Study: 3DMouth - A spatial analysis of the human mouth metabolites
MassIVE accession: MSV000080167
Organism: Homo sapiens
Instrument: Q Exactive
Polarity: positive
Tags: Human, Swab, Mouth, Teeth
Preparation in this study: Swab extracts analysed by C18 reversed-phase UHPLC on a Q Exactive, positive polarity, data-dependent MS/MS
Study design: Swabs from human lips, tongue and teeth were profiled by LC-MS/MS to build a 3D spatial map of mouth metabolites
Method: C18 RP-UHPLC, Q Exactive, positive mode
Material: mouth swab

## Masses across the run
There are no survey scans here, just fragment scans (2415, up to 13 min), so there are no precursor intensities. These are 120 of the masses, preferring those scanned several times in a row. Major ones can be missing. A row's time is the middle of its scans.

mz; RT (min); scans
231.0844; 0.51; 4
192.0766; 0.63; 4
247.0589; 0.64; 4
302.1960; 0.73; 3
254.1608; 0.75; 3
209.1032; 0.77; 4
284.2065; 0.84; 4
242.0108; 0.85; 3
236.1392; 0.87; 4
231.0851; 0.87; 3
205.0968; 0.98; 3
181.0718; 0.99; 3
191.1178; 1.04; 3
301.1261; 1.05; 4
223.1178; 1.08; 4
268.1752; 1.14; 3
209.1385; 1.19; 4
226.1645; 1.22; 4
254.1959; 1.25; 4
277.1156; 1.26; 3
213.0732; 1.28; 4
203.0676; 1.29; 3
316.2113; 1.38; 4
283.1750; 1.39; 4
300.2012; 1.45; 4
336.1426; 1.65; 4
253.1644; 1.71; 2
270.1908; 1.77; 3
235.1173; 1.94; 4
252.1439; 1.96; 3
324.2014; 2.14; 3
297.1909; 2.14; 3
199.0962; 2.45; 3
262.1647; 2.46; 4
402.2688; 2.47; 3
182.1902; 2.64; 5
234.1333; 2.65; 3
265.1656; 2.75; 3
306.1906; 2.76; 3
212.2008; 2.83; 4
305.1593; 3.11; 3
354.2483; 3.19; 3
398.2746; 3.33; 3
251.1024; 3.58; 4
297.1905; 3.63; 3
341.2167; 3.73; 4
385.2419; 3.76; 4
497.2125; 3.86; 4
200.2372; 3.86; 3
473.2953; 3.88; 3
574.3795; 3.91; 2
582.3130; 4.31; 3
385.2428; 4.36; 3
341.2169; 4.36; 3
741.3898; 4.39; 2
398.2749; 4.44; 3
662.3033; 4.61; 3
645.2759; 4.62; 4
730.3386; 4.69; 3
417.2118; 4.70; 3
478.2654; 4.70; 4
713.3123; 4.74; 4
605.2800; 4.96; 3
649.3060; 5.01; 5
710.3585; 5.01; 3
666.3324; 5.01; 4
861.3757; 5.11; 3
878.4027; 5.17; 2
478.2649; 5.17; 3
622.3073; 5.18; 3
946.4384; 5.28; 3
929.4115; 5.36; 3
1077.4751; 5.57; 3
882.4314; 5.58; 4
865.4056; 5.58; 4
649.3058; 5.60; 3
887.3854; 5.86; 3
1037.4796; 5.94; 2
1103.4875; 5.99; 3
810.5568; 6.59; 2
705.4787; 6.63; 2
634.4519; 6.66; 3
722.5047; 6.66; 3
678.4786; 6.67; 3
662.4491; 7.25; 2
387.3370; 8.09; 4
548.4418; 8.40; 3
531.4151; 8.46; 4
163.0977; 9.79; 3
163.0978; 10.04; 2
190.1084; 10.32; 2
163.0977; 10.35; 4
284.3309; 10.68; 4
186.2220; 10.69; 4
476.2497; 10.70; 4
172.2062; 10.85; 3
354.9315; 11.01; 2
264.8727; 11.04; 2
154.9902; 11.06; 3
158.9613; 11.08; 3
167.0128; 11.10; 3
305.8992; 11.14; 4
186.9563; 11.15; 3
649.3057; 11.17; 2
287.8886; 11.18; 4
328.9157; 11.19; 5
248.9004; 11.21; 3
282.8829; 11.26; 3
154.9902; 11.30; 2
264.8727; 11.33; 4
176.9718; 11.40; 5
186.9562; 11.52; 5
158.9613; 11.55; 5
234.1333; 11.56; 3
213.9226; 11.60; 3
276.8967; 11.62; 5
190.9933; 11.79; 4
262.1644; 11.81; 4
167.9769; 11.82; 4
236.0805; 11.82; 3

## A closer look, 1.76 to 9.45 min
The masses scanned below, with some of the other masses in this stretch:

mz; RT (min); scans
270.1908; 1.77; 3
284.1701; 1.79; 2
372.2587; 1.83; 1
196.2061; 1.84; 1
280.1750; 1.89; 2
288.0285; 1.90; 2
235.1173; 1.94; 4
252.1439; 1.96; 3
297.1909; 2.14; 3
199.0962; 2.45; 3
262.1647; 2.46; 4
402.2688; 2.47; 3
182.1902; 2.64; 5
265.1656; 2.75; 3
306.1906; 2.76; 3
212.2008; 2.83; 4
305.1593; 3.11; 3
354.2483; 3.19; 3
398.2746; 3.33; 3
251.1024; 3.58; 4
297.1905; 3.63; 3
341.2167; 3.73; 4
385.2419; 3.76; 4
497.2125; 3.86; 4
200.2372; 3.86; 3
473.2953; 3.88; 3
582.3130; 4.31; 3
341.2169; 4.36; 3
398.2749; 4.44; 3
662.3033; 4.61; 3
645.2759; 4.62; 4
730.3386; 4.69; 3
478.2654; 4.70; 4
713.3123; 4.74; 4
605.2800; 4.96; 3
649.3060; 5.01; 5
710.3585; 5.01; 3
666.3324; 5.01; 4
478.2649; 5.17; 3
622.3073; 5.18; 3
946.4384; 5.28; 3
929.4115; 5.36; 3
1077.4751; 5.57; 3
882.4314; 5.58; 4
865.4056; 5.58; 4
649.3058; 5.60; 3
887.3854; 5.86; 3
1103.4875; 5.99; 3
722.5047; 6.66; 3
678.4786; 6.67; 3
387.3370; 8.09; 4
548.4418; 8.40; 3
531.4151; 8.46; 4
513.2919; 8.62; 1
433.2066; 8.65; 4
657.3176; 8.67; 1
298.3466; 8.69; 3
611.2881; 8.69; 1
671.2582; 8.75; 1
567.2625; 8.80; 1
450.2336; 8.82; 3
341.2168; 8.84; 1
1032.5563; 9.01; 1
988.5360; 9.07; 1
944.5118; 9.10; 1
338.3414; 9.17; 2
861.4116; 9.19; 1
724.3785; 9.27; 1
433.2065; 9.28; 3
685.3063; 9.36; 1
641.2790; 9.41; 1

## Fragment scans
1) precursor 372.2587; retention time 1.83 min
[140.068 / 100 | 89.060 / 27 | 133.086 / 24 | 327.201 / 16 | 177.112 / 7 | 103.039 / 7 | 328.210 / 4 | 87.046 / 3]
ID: Composition C16H38NO8+; not identified further. A better scan would help confirm this. Some main peaks are unassigned, so the spectrum may be mixed.

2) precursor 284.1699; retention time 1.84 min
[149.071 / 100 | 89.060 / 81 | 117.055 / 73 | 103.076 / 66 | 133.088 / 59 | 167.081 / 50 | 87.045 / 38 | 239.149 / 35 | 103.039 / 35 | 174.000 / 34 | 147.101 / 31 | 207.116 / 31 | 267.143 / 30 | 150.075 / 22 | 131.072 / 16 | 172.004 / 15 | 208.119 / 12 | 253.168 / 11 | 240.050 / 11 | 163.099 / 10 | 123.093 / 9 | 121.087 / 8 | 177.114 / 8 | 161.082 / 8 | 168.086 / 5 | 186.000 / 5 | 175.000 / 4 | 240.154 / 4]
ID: Likely formula C11H22O7 ([M+NH4]+, ion C11H26NO7+). Confidence 0.98. Class: Carboxylic acids and derivatives.
Annotated peaks:
87.045 C4H7O2+
89.060 C4H9O2+ loss of C7H17NO5
103.039 C4H7O3+
103.076 C5H11O2+ loss of C6H15NO5
117.055 C5H9O3+
121.087 C5H13O3+ loss of C6H13NO4
131.072 C6H11O3+
147.101 C7H15O3+ loss of C4H11NO4
177.114 C8H17O4+ loss of C3H9NO3
239.149 C10H23O6+ loss of CH3NO
267.143 C11H23O7+ loss of NH3

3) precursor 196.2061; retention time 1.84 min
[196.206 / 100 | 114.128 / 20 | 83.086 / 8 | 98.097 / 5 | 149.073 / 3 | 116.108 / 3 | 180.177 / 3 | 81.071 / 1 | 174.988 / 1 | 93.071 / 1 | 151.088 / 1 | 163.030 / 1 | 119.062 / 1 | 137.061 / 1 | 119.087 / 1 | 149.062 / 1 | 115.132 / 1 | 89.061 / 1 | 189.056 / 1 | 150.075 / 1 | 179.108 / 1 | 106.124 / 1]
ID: Tentatively N,N-Dicyclohexylmethylamine, CN(C1CCCCC1)C1CCCCC1 (C13H25N, [M+H]+). A better scan would help confirm this. Confidence 0.59.
Annotated peaks:
81.071 C6H9+ loss of C7H17N
83.086 C6H11+ loss of C7H15N
93.071 C7H9+
98.097 C6H12N+ loss of C7H14
114.128 C7H16N+ loss of C6H10
196.206 C13H26N+ (precursor)
Ranked candidates for C13H25N [M+H]+:
N,N-Dicyclohexylmethylamine, CN(C1CCCCC1)C1CCCCC1, p=0.59
CCC=CCCCNC1CCCCC1 (in silico), p=0.03
something else, p=0.38

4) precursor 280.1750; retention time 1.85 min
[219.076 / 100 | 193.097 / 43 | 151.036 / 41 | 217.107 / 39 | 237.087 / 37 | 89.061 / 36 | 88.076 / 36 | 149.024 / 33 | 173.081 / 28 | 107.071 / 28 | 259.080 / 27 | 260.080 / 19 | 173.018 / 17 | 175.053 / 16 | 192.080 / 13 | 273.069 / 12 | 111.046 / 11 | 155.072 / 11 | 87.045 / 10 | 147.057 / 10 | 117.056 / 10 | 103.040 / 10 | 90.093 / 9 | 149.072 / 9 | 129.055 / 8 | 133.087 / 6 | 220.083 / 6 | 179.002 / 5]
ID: Tentative composition C12H26NO6+. A better scan would help confirm this. Some main peaks are unassigned, so the spectrum may be mixed.

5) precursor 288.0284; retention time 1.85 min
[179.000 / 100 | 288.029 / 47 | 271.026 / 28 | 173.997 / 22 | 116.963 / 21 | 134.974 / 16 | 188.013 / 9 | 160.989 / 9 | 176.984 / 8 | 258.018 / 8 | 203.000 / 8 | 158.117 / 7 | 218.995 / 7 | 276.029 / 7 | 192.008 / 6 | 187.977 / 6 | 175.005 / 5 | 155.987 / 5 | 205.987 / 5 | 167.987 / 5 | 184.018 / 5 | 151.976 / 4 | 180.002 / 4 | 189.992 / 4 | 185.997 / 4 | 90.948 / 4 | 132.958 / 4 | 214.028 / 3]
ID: Probably not a sample metabolite as such: iron adduct ion, FeC10H16O6+. Confidence 0.79.

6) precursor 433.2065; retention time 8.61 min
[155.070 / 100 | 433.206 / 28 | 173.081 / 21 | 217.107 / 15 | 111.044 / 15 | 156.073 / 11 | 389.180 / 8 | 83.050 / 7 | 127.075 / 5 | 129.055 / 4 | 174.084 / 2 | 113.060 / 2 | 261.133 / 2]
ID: Tentatively 1,4,7,14,17,20-hexaoxacyclohexacosane-8,13,21,26-tetrone, O=C1CCCCC(=O)OCCOCCOC(=O)CCCCC(=O)OCCOCCO1 (C20H32O10, [M+H]+). Confidence 0.67. Class: Carboxylic acids and derivatives.
Annotated peaks:
83.050 C5H7O+
111.044 C6H7O2+
127.075 C7H11O2+
129.055 C6H9O3+
217.107 C10H17O5+
389.180 C18H29O9+ loss of C2H4O
433.206 C20H33O10+ (precursor)
Ranked candidates for C20H32O10 [M+H]+:
1,4,7,14,17,20-hexaoxacyclohexacosane-8,13,21,26-tetrone, O=C1CCCCC(=O)OCCOCCOC(=O)CCCCC(=O)OCCOCCO1, p=0.67
something else, p=0.33

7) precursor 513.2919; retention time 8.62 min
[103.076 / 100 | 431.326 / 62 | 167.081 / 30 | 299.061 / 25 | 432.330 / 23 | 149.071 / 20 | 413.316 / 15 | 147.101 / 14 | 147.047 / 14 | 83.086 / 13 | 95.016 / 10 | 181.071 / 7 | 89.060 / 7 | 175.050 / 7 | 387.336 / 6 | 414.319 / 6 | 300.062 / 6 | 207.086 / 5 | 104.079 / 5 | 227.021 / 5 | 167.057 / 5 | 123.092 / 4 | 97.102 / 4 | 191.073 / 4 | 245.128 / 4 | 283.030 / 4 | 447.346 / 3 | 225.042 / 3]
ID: Fragments with one fitting formula: 89.060 C4H9O2+, 83.086 C6H11+.

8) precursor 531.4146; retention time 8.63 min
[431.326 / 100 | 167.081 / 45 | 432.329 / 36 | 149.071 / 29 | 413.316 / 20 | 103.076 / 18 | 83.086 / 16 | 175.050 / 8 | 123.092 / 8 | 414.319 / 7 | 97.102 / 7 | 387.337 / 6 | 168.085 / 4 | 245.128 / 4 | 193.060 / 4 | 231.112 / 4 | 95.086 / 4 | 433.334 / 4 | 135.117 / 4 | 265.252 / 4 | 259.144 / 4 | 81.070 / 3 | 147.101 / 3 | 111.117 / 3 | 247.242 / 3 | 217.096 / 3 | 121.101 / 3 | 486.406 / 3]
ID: Likely formula C32H54N2O4 ([M+H]+, ion C32H55N2O4+). Confidence 0.89.
Annotated peaks:
83.086 C6H11+
95.086 C7H11+
97.102 C7H13+
103.076 C5H11O2+
123.092 C7H11N2+
149.071 C8H9N2O+
167.081 C8H11N2O2+
175.050 C9H7N2O2+
193.060 C9H9N2O3+
231.112 C13H15N2O2+
245.128 C14H17N2O2+
387.337 C25H43N2O+ loss of C7H12O3
413.316 C26H41N2O2+ loss of C6H14O2
431.326 C26H43N2O3+ loss of C6H12O

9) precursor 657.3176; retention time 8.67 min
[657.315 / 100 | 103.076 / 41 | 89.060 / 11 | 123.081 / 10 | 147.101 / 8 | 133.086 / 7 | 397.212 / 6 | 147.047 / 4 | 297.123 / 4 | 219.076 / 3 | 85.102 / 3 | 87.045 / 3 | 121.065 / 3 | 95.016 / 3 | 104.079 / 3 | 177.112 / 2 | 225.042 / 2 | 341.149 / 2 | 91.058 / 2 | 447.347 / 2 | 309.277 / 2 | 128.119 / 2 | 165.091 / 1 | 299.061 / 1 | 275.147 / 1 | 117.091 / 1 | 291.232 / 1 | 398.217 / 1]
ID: Fragments with one fitting formula: 89.060 C4H9O2+, 87.045 C4H7O2+, 85.102 C6H13+. Possible markers: 89.060 (polyethylene glycol unit).

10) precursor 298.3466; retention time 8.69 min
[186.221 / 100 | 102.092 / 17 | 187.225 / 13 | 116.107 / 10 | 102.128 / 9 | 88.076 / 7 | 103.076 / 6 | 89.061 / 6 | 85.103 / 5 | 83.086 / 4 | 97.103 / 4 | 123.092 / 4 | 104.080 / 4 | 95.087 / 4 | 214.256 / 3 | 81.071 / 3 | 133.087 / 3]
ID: Ranked ion formulas (unconfirmed): C20H44N+, score 0.54. Under C20H44N+: assigned product ions: 186.221 C12H28N+, 102.128 C6H16N+, 85.103 C6H13+, 83.086 C6H11+.

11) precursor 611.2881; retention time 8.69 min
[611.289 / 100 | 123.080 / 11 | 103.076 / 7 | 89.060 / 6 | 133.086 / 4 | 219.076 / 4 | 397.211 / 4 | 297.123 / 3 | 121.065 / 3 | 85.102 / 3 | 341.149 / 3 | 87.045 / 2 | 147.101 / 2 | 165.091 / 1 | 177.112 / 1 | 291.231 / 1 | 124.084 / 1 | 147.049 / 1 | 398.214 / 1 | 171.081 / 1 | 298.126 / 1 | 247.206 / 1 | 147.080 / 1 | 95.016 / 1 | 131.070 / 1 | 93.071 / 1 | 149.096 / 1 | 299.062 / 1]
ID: Fragments with one fitting formula: 93.071 C7H9+, 89.060 C4H9O2+, 87.045 C4H7O2+, 85.102 C6H13+. Possible markers: 89.060 (polyethylene glycol unit).

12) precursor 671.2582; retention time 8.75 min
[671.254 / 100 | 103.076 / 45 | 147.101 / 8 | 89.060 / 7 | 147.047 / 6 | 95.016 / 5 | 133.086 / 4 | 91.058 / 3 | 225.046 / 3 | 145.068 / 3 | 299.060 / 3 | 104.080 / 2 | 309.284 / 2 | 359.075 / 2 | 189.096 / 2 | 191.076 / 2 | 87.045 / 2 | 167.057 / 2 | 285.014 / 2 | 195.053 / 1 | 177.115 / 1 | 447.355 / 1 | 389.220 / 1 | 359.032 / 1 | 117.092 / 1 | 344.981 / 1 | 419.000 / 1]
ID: Fragments with one fitting formula: 89.060 C4H9O2+. Possible markers: 89.060 (polyethylene glycol unit).

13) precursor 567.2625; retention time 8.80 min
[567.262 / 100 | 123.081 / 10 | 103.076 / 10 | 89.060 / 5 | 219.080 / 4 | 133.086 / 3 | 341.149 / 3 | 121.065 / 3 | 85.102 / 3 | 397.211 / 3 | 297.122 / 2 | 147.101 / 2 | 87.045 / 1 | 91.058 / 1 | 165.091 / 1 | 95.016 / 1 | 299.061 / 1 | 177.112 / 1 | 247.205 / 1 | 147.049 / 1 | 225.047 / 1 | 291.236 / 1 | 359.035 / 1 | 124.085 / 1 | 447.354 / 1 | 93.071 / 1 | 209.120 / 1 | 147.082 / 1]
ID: Fragments with one fitting formula: 93.071 C7H9+, 89.060 C4H9O2+, 87.045 C4H7O2+, 85.102 C6H13+. Possible markers: 89.060 (polyethylene glycol unit). Ranked ion formulas (unconfirmed): C29H45O7P2+, score 0.22.

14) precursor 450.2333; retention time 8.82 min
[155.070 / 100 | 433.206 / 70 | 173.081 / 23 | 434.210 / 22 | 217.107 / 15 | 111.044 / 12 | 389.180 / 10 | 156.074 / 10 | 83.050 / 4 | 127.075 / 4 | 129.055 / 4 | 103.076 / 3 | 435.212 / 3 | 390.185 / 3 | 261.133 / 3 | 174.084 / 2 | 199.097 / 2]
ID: Likely 1,4,7,14,17,20-hexaoxacyclohexacosane-8,13,21,26-tetrone, O=C1CCCCC(=O)OCCOCCOC(=O)CCCCC(=O)OCCOCCO1 (C20H32O10, [M+NH4]+). Confidence 0.74. Class: Carboxylic acids and derivatives.
Annotated peaks:
83.050 C5H7O+
111.044 C6H7O2+
217.107 C10H17O5+
389.180 C18H29O9+ loss of C2H7NO
433.206 C20H33O10+ loss of NH3
Ranked candidates for C20H32O10 [M+NH4]+:
1,4,7,14,17,20-hexaoxacyclohexacosane-8,13,21,26-tetrone, O=C1CCCCC(=O)OCCOCCOC(=O)CCCCC(=O)OCCOCCO1, p=0.74
something else, p=0.26

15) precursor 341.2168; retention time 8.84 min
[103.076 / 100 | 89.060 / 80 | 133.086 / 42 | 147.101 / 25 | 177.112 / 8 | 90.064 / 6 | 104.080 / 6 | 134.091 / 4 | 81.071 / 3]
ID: [M+H]+ of C15H32O8; a weak lead is COCCOCCOCCOCCOCCOCCOCCO or something close to it. Confidence 0.52. Class: Organooxygen compounds.
Annotated peaks:
89.060 C4H9O2+
103.076 C5H11O2+
147.101 C7H15O3+ loss of C8H18O5
177.112 C8H17O4+ loss of C7H16O4
Ranked candidates for C15H32O8 [M+H]+:
COCCOCCOCCOCCOCCOCCOCCO, p=0.41
something else, p=0.59

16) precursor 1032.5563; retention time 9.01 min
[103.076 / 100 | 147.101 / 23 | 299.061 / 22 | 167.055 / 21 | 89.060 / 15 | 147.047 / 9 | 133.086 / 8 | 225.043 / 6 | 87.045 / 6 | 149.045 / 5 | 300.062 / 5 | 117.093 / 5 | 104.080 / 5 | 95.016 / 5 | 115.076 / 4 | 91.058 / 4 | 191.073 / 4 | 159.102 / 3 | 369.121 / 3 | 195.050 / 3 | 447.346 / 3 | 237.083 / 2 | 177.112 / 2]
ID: Fragments with one fitting formula: 117.093 C6H13O2+, 89.060 C4H9O2+, 87.045 C4H7O2+. Possible markers: 89.060 (polyethylene glycol unit).

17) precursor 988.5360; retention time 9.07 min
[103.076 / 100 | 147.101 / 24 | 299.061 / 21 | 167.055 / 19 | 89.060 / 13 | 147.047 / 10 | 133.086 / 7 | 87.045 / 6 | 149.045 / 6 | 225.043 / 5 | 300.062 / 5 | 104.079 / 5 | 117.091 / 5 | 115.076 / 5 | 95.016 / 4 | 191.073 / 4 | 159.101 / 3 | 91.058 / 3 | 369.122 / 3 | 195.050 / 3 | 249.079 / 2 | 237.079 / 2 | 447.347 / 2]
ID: Fragments with one fitting formula: 89.060 C4H9O2+, 87.045 C4H7O2+.

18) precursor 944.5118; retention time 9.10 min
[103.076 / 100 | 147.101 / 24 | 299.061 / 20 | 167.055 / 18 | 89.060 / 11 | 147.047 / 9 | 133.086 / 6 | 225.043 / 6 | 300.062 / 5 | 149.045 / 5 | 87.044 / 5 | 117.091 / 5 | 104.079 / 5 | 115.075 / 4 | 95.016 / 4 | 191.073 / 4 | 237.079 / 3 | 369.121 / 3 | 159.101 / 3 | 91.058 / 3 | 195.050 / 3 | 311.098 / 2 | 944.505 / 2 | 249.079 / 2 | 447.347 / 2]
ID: Fragments with one fitting formula: 89.060 C4H9O2+, 87.044 C4H7O2+.

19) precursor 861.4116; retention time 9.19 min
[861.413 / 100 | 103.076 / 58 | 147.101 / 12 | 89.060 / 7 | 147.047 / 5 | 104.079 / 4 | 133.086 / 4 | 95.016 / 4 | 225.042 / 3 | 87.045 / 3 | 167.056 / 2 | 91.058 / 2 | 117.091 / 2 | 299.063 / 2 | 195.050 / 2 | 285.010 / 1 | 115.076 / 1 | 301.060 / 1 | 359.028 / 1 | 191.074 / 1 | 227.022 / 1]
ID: Fragments with one fitting formula: 89.060 C4H9O2+, 87.045 C4H7O2+.

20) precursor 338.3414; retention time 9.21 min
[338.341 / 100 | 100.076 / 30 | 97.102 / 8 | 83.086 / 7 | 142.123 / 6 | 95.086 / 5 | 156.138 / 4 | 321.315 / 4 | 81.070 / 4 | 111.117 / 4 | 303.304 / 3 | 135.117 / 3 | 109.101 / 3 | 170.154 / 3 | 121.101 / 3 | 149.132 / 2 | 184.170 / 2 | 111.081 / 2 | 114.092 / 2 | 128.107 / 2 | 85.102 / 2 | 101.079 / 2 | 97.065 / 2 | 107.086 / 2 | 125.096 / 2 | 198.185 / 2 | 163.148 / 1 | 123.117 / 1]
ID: Likely formula C22H43NO ([M+H]+, ion C22H44NO+). Confidence 0.88. Class: Fatty Acyls.
Annotated peaks:
81.070 C6H9+
83.086 C6H11+
85.102 C6H13+
95.086 C7H11+
97.065 C6H9O+
97.102 C7H13+
100.076 C5H10NO+
107.086 C8H11+
109.101 C8H13+
111.081 C7H11O+
111.117 C8H15+
114.092 C6H12NO+
121.101 C9H13+
123.117 C9H15+
125.096 C8H13O+
128.107 C7H14NO+
135.117 C10H15+
142.123 C8H16NO+ loss of C14H28
149.132 C11H17+
156.138 C9H18NO+ loss of C13H26
163.148 C12H19+
170.154 C10H20NO+ loss of C12H24
184.170 C11H22NO+ loss of C11H22
198.185 C12H24NO+ loss of C10H20
303.304 C22H39+ loss of H2O + NH3
321.315 C22H41O+ loss of NH3
338.341 C22H44NO+ (precursor)

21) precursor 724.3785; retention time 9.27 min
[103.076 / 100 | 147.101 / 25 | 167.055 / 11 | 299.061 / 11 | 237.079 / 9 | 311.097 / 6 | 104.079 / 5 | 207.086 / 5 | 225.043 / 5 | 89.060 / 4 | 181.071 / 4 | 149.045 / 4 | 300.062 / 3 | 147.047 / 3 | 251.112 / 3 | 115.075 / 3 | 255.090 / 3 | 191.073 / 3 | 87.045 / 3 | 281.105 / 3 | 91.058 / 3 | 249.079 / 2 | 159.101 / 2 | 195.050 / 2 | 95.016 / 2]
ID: Ranked ion formulas (unconfirmed): C33H58NO16+, score 0.09.

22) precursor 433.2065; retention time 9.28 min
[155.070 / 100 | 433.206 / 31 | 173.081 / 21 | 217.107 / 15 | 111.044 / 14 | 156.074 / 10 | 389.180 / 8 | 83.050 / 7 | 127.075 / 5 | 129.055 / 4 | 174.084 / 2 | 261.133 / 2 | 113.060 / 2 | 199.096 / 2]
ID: Tentatively 1,4,7,14,17,20-hexaoxacyclohexacosane-8,13,21,26-tetrone, O=C1CCCCC(=O)OCCOCCOC(=O)CCCCC(=O)OCCOCCO1 (C20H32O10, [M+H]+). Confidence 0.67. Class: Carboxylic acids and derivatives.
Annotated peaks:
83.050 C5H7O+
111.044 C6H7O2+
127.075 C7H11O2+
129.055 C6H9O3+
217.107 C10H17O5+
389.180 C18H29O9+ loss of C2H4O
433.206 C20H33O10+ (precursor)
Ranked candidates for C20H32O10 [M+H]+:
1,4,7,14,17,20-hexaoxacyclohexacosane-8,13,21,26-tetrone, O=C1CCCCC(=O)OCCOCCOC(=O)CCCCC(=O)OCCOCCO1, p=0.67
something else, p=0.33

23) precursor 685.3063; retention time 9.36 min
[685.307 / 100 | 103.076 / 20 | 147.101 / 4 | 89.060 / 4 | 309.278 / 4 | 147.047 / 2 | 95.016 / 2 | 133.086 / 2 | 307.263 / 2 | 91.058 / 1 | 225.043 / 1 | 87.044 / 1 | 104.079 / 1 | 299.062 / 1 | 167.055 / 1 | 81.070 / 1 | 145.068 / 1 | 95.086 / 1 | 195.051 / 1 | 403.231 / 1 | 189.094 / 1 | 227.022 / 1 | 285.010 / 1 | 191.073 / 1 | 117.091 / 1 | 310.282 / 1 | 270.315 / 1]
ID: Fragments with one fitting formula: 89.060 C4H9O2+, 87.044 C4H7O2+. Possible markers: 89.060 (polyethylene glycol unit).

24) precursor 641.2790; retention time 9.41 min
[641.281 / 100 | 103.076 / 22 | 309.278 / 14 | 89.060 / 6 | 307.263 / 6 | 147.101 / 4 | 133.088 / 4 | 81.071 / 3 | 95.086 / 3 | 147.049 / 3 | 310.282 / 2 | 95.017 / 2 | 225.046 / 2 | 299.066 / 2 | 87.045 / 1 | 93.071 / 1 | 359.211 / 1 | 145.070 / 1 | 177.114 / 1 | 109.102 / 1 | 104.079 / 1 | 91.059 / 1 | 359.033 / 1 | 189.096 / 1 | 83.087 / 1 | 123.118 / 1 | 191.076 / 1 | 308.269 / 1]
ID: Fragments with one fitting formula: 109.102 C8H13+, 95.086 C7H11+, 93.071 C7H9+, 89.060 C4H9O2+, 87.045 C4H7O2+, 81.071 C6H9+. Possible markers: 89.060 (polyethylene glycol unit).

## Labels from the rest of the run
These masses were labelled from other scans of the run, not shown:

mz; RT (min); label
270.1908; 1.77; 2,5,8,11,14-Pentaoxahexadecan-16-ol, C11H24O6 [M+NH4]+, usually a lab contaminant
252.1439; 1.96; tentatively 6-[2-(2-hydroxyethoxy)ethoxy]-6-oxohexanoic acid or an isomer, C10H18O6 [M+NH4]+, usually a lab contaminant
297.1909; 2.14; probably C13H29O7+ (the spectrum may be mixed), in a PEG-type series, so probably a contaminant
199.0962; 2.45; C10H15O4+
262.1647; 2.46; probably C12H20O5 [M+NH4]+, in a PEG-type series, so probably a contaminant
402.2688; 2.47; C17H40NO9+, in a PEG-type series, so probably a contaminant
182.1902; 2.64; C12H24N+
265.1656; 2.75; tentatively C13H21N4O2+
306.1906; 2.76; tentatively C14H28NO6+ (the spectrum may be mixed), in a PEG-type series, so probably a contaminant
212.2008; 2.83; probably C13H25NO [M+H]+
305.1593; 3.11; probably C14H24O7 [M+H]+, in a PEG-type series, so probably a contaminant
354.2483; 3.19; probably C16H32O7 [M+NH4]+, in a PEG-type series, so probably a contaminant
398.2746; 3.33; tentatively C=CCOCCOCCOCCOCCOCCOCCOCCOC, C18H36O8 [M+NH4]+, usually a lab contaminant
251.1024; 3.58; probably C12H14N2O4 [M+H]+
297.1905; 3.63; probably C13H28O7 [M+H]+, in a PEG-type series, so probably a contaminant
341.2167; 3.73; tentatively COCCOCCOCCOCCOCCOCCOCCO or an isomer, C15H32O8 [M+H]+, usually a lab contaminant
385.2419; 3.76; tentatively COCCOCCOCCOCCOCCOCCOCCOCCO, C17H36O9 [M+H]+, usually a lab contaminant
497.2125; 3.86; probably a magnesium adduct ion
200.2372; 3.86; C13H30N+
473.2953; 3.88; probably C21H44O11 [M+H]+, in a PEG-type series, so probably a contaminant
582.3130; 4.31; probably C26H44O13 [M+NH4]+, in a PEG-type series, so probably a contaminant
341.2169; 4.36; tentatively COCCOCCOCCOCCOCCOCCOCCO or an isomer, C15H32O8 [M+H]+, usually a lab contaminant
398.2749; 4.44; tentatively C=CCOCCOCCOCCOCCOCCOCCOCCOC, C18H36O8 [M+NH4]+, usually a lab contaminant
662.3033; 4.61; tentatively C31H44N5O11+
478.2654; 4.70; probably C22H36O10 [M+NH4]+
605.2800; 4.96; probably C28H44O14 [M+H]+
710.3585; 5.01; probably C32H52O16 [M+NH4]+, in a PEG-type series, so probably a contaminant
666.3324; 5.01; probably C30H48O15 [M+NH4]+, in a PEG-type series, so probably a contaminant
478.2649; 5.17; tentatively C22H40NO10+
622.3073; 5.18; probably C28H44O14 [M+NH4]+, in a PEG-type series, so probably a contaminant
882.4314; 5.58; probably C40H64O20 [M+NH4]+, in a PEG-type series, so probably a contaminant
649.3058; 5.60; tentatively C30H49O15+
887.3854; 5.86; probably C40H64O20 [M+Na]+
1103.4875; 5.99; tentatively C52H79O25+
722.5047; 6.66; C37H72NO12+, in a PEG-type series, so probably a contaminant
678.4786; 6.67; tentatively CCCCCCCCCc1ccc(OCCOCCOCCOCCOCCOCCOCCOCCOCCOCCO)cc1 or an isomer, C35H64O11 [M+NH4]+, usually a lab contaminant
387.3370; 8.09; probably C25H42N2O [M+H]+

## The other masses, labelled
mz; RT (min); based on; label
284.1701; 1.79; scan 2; probably C11H22O7 [M+NH4]+
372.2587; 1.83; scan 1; probably C16H38NO8+ (the spectrum may be mixed)
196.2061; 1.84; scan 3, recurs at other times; tentatively N,N-Dicyclohexylmethylamine, C13H25N [M+H]+, usually a lab contaminant (perhaps background, or a peak's tail)
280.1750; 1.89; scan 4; tentatively C12H26NO6+ (the spectrum may be mixed)
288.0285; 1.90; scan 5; probably an iron adduct ion
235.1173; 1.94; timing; probably [M+H]+ of the molecule that gives 252.1439 (C10H18O6), usually a lab contaminant
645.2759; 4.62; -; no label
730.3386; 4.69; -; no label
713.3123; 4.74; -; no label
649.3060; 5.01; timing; probably [M+H]+ of the molecule that gives 666.3324 (C30H48O15), in a PEG-type series, so probably a contaminant
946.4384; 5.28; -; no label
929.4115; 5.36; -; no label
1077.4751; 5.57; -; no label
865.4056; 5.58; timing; probably [M+H]+ of the molecule that gives 882.4314 (C40H64O20), in a PEG-type series, so probably a contaminant
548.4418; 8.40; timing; probably [M+NH4]+ of the molecule that gives 531.4151 (C32H54N2O4)
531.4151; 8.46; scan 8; probably C32H54N2O4 [M+H]+
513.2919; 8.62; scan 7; no label
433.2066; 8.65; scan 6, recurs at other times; tentatively 1,4,7,14,17,20-hexaoxacyclohexacosane-8,13,21,26-tetrone, C20H32O10 [M+H]+, usually a lab contaminant (perhaps background, or a peak's tail)
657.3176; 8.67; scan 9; no label
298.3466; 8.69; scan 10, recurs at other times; no label (perhaps background, or a peak's tail)
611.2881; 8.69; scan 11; no label
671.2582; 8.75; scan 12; no label
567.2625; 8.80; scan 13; no label
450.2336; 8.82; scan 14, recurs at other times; likely 1,4,7,14,17,20-hexaoxacyclohexacosane-8,13,21,26-tetrone, C20H32O10 [M+NH4]+, usually a lab contaminant (perhaps background, or a peak's tail)
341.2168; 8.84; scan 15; tentatively COCCOCCOCCOCCOCCOCCOCCO or an isomer, C15H32O8 [M+H]+, usually a lab contaminant
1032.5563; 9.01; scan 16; no label
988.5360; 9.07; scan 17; no label
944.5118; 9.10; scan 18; no label
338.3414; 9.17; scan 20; probably C22H43NO [M+H]+
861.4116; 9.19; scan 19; no label
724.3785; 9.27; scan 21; no label
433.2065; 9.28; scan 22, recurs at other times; tentatively 1,4,7,14,17,20-hexaoxacyclohexacosane-8,13,21,26-tetrone, C20H32O10 [M+H]+, usually a lab contaminant (perhaps background, or a peak's tail)
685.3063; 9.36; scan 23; no label
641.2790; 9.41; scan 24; no label

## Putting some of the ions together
- At 1.96 min, 2 masses probably come from one molecule, tentatively 6-[2-(2-hydroxyethoxy)ethoxy]-6-oxohexanoic acid or an isomer (C10H18O6), usually a lab contaminant: 252.1439 [M+NH4]+ and 235.1173 [M+H]+.
- At 5.01 min, 2 masses probably come from one molecule, C30H48O15, in a PEG-type series, so probably a contaminant: 666.3324 [M+NH4]+ and 649.3060 [M+H]+.
- At 5.58 min, 2 masses probably come from one molecule, C40H64O20, in a PEG-type series, so probably a contaminant: 882.4314 [M+NH4]+ and 865.4056 [M+H]+.
- At 8.46 min, 2 masses probably come from one molecule, C32H54N2O4: 531.4151 [M+H]+ and 548.4418 [M+NH4]+.